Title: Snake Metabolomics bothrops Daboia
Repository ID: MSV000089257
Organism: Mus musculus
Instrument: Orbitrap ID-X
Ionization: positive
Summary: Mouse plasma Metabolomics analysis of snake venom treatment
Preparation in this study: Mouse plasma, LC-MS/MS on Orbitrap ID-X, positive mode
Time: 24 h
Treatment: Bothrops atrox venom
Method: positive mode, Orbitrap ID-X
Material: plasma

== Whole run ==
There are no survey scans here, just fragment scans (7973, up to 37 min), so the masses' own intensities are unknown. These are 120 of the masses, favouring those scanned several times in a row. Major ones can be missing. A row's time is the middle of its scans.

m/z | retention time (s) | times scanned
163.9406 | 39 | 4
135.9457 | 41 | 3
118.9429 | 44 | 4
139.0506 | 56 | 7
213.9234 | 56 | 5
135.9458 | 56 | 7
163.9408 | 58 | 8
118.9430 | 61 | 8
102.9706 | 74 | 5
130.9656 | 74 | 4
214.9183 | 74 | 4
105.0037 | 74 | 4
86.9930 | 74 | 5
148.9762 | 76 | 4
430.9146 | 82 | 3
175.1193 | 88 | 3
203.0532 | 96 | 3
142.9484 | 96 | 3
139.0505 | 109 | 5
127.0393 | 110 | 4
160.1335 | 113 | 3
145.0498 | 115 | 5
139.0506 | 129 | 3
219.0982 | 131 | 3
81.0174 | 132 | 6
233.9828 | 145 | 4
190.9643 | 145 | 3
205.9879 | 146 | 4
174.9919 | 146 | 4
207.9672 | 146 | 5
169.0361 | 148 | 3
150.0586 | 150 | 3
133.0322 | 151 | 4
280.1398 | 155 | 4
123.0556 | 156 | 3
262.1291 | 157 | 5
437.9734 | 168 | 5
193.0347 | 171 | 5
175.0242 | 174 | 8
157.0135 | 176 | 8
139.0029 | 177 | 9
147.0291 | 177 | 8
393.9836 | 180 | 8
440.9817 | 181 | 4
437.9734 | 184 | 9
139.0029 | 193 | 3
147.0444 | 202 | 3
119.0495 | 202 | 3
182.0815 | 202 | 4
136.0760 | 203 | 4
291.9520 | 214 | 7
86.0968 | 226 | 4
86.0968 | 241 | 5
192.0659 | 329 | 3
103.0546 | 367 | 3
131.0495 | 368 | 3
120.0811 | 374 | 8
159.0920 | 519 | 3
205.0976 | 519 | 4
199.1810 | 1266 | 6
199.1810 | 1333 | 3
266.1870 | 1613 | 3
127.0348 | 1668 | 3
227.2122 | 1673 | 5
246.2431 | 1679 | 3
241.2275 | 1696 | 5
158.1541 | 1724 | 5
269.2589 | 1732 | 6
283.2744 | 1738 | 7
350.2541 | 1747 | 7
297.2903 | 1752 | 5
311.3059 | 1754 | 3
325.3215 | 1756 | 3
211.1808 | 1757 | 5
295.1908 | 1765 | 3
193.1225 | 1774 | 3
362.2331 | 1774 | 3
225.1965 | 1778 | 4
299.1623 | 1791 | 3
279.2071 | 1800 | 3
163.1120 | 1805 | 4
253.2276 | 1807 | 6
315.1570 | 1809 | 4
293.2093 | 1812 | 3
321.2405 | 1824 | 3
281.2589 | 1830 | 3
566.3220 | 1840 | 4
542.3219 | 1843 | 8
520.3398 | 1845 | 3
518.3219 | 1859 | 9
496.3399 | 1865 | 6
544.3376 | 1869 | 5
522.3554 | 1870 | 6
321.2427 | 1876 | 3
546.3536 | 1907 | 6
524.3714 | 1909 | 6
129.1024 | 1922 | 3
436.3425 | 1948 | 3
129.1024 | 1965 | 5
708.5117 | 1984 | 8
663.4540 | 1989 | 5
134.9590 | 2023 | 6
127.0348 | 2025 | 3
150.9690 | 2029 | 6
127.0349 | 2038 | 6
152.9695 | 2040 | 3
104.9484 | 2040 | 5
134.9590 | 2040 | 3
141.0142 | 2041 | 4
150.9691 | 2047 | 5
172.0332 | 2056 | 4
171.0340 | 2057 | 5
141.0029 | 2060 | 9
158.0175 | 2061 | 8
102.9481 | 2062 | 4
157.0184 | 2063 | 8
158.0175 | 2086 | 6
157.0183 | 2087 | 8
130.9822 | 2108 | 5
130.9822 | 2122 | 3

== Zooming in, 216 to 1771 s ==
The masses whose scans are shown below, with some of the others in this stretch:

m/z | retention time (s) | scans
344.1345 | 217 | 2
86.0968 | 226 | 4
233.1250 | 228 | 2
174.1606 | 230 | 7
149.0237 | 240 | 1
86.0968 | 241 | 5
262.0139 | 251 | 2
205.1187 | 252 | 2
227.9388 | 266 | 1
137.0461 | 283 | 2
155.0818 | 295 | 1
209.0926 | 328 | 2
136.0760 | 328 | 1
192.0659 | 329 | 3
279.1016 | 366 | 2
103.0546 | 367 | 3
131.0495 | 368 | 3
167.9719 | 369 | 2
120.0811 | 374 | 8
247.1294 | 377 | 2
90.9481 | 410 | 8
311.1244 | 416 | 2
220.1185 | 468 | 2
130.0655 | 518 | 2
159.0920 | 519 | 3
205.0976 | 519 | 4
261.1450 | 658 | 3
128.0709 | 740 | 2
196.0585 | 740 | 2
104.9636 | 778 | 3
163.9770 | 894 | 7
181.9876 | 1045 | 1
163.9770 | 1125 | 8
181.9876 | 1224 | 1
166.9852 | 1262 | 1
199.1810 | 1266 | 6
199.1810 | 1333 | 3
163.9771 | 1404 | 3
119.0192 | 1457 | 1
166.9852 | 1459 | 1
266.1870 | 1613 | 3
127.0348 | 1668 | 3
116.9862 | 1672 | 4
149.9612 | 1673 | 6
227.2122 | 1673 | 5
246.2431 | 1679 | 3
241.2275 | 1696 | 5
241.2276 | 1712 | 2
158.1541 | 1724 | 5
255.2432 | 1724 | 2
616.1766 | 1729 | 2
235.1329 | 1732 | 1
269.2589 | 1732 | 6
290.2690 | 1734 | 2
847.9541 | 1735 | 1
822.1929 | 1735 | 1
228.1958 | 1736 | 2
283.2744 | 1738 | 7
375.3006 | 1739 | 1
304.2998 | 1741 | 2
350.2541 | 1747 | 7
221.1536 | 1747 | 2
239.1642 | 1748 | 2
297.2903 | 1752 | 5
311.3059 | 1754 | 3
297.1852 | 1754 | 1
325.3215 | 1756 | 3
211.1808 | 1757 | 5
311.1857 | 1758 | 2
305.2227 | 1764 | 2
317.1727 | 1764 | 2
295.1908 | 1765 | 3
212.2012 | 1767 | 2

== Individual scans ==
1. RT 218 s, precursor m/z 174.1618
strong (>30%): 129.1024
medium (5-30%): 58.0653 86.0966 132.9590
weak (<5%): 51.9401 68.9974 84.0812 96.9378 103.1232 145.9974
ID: Unassigned.

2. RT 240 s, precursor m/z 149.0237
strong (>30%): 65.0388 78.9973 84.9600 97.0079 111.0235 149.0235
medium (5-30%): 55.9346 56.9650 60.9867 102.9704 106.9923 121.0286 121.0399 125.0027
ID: Best ion formula, uncertain: C8H5O3+. Much of the strong signal is not assigned to this ion.

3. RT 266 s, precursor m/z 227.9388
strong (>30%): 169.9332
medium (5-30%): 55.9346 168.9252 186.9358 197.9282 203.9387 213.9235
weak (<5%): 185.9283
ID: Likely inorganic or metal-containing ion. (p = 0.80)

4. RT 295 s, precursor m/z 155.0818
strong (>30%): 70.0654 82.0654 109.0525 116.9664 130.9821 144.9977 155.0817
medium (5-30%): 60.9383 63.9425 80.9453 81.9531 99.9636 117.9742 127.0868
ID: Composition C7H11N2O2+; not identified further.

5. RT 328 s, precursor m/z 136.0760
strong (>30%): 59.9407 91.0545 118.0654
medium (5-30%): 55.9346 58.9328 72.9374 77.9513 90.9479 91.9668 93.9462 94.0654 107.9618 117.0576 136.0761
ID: Composition C8H10NO+; not identified further. May be an in-source fragment.

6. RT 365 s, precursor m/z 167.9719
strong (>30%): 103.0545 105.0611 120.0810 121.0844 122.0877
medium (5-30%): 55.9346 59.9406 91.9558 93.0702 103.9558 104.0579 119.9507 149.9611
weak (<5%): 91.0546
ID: Unassigned.

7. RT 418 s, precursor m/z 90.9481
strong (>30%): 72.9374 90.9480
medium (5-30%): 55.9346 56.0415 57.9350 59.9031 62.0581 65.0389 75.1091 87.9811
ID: Mass differences fit H2O to 72.9374.

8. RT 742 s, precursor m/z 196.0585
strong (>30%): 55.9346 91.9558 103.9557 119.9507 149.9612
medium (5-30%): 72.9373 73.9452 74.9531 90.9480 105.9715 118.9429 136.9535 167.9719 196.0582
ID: Composition C7H11NNaO4+; not identified further. Another ion of the same compound would help confirm this. Much of the strong signal is not assigned to this ion.

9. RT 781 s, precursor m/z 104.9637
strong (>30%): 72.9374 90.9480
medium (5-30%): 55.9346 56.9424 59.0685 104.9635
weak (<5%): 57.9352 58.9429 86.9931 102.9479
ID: Likely inorganic or metal-containing ion. (p = 0.80)

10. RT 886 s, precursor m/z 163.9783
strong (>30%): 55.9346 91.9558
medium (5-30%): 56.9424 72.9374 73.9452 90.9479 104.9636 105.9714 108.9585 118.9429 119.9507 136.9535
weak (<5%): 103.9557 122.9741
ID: Likely inorganic or metal-containing ion. (p = 0.80)

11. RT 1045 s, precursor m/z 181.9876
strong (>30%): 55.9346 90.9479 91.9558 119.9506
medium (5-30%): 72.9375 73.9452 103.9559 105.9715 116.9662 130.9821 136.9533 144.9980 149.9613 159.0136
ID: Likely inorganic or metal-containing ion. (p = 0.80)

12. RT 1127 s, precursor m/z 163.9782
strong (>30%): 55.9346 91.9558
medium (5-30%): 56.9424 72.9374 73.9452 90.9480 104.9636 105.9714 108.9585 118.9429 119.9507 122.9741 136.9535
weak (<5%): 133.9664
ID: Likely inorganic or metal-containing ion. (p = 0.80)

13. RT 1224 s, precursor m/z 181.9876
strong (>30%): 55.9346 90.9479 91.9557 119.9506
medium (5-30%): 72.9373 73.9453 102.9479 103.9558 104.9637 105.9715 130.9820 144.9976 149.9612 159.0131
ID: Likely inorganic or metal-containing ion. (p = 0.80)

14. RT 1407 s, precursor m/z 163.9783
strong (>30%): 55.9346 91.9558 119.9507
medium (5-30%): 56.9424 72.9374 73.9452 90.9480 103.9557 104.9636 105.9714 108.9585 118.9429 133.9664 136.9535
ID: Likely inorganic or metal-containing ion. (p = 0.80)

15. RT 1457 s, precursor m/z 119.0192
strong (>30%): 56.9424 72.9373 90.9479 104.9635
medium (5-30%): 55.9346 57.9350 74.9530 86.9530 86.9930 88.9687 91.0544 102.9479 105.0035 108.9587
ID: Likely inorganic or metal-containing ion. (p = 0.80)

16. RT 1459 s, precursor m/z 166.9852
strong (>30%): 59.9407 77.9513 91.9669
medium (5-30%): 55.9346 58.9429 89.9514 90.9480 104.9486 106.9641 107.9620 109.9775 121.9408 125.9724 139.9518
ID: Likely inorganic or metal-containing ion. (p = 0.80)

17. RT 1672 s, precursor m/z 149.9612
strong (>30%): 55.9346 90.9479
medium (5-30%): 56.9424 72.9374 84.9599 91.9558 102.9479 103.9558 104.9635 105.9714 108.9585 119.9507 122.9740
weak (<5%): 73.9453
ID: Likely inorganic or metal-containing ion. (p = 0.80)

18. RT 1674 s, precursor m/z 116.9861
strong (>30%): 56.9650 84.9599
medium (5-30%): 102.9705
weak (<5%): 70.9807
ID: Likely inorganic or metal-containing ion. (p = 0.80)

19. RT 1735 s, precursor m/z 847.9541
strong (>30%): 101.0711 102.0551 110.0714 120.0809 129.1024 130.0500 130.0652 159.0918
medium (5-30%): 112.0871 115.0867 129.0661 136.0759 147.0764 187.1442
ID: No annotation.

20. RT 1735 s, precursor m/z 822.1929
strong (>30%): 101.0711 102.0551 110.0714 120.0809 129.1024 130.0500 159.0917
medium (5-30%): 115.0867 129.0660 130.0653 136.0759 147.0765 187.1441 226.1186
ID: No confident match or formula.

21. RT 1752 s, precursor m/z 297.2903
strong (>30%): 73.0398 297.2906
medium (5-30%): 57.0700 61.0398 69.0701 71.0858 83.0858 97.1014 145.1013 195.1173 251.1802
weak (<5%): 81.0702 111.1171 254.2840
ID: Ion C18H37N2O+, likely [M+H]+ of C18H36N2O; structure open. (p = 0.96).
Peak assignments:
  297.2906 C18H37N2O+ (precursor)
  254.2840 C17H36N+
  145.1013 C11H13+
  111.1171 C8H15+
  97.1014 C7H13+
  83.0858 C6H11+
  81.0702 C6H9+
  73.0398 C2H5N2O+
  71.0858 C5H11+
  69.0701 C5H9+
  57.0700 C4H9+
Ranked candidates for C18H36N2O [M+H]+:
  0.28 [(Z)-heptadec-8-enyl]urea, CCCCCCCCC=CCCCCCCCNC(N)=O
  0.72 not listed

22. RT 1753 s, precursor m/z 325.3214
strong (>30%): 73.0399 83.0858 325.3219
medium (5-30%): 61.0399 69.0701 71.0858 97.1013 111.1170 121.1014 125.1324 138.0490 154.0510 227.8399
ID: Ion C20H41N2O+, likely [M+H]+ of C20H40N2O; structure open. (p = 0.95).
Peak assignments:
  325.3219 C20H41N2O+ (precursor)
  125.1324 C9H17+
  121.1014 C9H13+
  111.1170 C8H15+
  97.1013 C7H13+
  83.0858 C6H11+
  73.0399 C2H5N2O+
  71.0858 C5H11+
  69.0701 C5H9+
Ranked candidates for C20H40N2O [M+H]+:
  0.39 [(Z)-nonadec-9-enyl]urea, CCCCCCCCCC=CCCCCCCCCNC(N)=O
  0.61 not listed

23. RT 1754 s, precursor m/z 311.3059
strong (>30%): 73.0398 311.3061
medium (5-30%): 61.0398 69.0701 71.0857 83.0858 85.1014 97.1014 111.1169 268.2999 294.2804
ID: Ion C19H39N2O+, likely [M+H]+ of C19H38N2O; structure open. (p = 0.95).
Peak assignments:
  311.3061 C19H39N2O+ (precursor)
  294.2804 C19H36NO+
  268.2999 C18H38N+
  111.1169 C8H15+
  97.1014 C7H13+
  85.1014 C6H13+
  83.0858 C6H11+
  73.0398 C2H5N2O+
  71.0857 C5H11+
  69.0701 C5H9+
Ranked candidates for C19H38N2O [M+H]+:
  0.36 [(Z)-octadec-9-enyl]urea, CCCCCCCCC=CCCCCCCCCNC(N)=O
  0.03 CCCCCCCCCCCCCCCCC1CN=C(N)O1 (in silico)
  0.61 not listed

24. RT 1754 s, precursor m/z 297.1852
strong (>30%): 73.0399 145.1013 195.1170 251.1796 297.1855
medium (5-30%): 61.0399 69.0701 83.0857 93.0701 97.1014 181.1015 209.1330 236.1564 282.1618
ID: Composition C20H25O2+; not identified further. (p = 0.98).
Peak assignments:
  297.1855 C20H25O2+ (precursor)
  282.1618 C19H22O2+•
  251.1796 C19H23+
  236.1564 C18H20+•
  209.1330 C16H17+
  195.1170 C15H15+
  181.1015 C14H13+
  145.1013 C11H13+
  97.1014 C7H13+
  93.0701 C7H9+
  83.0857 C6H11+
  69.0701 C5H9+
Ranked candidates for C20H28O4 [M+H-2H2O]+:
  0.10 CC(C)(O)c1ccc2c(c1)C(O)CC1C(C)(C(=O)O)CCCC21C
  0.90 not listed

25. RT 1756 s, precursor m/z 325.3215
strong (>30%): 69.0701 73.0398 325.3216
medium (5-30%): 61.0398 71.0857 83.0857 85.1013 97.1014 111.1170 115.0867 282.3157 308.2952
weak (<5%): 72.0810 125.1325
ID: Ion C20H41N2O+, likely [M+H]+ of C20H40N2O; structure open. (p = 0.96).
Peak assignments:
  325.3216 C20H41N2O+ (precursor)
  308.2952 C20H38NO+
  282.3157 C19H40N+
  125.1325 C9H17+
  115.0867 C5H11N2O+
  111.1170 C8H15+
  97.1014 C7H13+
  85.1013 C6H13+
  83.0857 C6H11+
  73.0398 C2H5N2O+
  72.0810 C4H10N+
  71.0857 C5H11+
  69.0701 C5H9+
Ranked candidates for C20H40N2O [M+H]+:
  0.39 [(Z)-nonadec-9-enyl]urea, CCCCCCCCCC=CCCCCCCCCNC(N)=O
  0.61 not listed

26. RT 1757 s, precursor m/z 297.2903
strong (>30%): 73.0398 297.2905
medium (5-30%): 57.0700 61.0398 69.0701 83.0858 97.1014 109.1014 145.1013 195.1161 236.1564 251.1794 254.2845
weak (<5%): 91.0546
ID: Ion C18H37N2O+, likely [M+H]+ of C18H36N2O; structure open. (p = 0.94).
Peak assignments:
  297.2905 C18H37N2O+ (precursor)
  254.2845 C17H36N+
  145.1013 C11H13+
  109.1014 C8H13+
  97.1014 C7H13+
  91.0546 C7H7+
  83.0858 C6H11+
  73.0398 C2H5N2O+
  69.0701 C5H9+
  57.0700 C4H9+
Ranked candidates for C18H36N2O [M+H]+:
  0.28 [(Z)-heptadec-8-enyl]urea, CCCCCCCCC=CCCCCCCCNC(N)=O
  0.72 not listed

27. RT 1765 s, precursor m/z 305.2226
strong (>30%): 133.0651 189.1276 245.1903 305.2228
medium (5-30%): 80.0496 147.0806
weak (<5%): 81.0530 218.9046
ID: Composition C18H29N2O2+; not identified further. (p = 0.95).
Peak assignments:
  305.2228 C18H29N2O2+ (precursor)
  245.1903 C17H25O+
  189.1276 C13H17O+
  147.0806 C10H11O+
  133.0651 C9H9O+
  80.0496 C5H6N+

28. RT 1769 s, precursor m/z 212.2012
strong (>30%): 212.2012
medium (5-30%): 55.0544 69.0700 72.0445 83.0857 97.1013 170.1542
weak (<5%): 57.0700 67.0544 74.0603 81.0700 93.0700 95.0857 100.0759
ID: Putatively N-Ethyl-4-menthane-3-carboxamide (C13H25NO, [M+H]+): CCNC(=O)C1CC(C)CCC1C(C)C.
Peak assignments:
  212.2012 C13H26NO+ (precursor)
  170.1542 C10H20NO+
  100.0759 C5H10NO+
  97.1013 C7H13+
  95.0857 C7H11+
  93.0700 C7H9+
  83.0857 C6H11+
  81.0700 C6H9+
  74.0603 C3H8NO+
  72.0445 C3H6NO+
  69.0700 C5H9+
  67.0544 C5H7+
  57.0700 C4H9+
  55.0544 C4H7+

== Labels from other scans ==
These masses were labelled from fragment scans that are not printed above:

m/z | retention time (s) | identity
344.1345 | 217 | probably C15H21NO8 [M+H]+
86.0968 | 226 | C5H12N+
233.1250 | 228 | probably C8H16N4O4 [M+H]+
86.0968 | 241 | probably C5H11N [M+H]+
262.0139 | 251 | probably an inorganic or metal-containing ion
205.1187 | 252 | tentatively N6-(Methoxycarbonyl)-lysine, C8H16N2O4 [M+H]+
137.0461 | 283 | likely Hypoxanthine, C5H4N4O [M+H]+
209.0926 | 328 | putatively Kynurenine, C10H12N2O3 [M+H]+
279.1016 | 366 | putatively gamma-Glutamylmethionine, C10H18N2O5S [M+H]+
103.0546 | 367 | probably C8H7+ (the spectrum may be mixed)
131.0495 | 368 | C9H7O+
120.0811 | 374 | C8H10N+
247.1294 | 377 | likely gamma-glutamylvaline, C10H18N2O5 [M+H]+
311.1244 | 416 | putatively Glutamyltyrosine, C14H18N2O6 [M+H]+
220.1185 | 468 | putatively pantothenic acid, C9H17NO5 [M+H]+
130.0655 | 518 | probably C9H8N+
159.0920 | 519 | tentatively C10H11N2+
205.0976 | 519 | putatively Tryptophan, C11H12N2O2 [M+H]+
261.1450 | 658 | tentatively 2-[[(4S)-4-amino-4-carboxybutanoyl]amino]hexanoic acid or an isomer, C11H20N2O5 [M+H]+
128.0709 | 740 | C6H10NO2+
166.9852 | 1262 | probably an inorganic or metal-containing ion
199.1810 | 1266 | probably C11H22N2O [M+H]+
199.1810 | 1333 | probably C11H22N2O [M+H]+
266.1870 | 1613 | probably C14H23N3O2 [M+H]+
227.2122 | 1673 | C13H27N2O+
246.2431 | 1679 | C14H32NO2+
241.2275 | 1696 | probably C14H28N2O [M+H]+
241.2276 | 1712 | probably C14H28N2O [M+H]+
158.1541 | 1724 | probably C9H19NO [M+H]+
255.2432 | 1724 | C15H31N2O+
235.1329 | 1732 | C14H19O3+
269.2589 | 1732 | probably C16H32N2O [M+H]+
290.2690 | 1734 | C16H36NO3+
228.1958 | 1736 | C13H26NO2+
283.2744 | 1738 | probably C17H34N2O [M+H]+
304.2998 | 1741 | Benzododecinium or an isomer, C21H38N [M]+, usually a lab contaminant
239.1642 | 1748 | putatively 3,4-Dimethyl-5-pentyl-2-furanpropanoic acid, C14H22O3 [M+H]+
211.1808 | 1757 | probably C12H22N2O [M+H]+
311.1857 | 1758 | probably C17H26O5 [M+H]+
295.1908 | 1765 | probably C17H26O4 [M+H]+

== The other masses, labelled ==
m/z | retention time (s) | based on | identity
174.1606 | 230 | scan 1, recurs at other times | unassigned (perhaps background, or a peak's tail)
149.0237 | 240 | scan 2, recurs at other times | tentatively C8H5O3+ (the spectrum may be mixed) (perhaps background, or a peak's tail)
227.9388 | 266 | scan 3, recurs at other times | probably an inorganic or metal-containing ion (perhaps background, or a peak's tail)
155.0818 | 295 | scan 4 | probably C7H11N2O2+
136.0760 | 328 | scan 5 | probably C8H10NO+
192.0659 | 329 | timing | probably [M+H-NH3]+ of the molecule that gives 209.0926 (putatively Kynurenine)
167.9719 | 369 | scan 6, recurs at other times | unassigned (perhaps background, or a peak's tail)
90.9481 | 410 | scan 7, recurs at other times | unassigned (perhaps background, or a peak's tail)
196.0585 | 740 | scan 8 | probably C7H11NNaO4+ (the spectrum may be mixed)
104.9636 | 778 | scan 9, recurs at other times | probably an inorganic or metal-containing ion (perhaps background, or a peak's tail)
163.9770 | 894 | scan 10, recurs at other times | probably an inorganic or metal-containing ion (perhaps background, or a peak's tail)
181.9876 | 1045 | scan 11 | probably an inorganic or metal-containing ion
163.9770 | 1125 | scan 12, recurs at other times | probably an inorganic or metal-containing ion (perhaps background, or a peak's tail)
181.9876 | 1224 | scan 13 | probably an inorganic or metal-containing ion
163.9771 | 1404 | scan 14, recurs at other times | probably an inorganic or metal-containing ion (perhaps background, or a peak's tail)
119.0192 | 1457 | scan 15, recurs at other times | probably an inorganic or metal-containing ion (perhaps background, or a peak's tail)
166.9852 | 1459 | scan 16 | probably an inorganic or metal-containing ion
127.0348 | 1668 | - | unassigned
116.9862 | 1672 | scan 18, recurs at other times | probably an inorganic or metal-containing ion (perhaps background, or a peak's tail)
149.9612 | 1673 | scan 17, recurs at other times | probably an inorganic or metal-containing ion (perhaps background, or a peak's tail)
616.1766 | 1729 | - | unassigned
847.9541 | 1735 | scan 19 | unassigned
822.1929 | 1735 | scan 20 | unassigned
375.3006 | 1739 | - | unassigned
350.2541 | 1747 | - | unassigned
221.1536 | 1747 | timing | probably [M+H-H2O]+ of the molecule that gives 239.1642 (putatively 3,4-Dimethyl-5-pentyl-2-furanpropanoic acid)
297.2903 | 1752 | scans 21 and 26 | probably C18H36N2O [M+H]+
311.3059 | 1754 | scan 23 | probably C19H38N2O [M+H]+
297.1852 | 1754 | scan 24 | C20H25O2+
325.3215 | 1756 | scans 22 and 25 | probably C20H40N2O [M+H]+
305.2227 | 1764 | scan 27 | C18H29N2O2+
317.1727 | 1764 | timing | probably [M+Na]+ of the molecule that gives 295.1908 (C17H26O4)
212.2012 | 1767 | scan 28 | putatively N-Ethyl-4-menthane-3-carboxamide, C13H25NO [M+H]+

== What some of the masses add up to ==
- At 328 s, 2 masses probably come from one molecule, putatively Kynurenine (C10H12N2O3): 209.0926 [M+H]+ and 192.0659 [M+H-NH3]+.
- At 1748 s, 2 masses probably come from one molecule, putatively 3,4-Dimethyl-5-pentyl-2-furanpropanoic acid (C14H22O3): 239.1642 [M+H]+ and 221.1536 [M+H-H2O]+.
- At 1765 s, 2 masses probably come from one molecule, C17H26O4: 295.1908 [M+H]+ and 317.1727 [M+Na]+.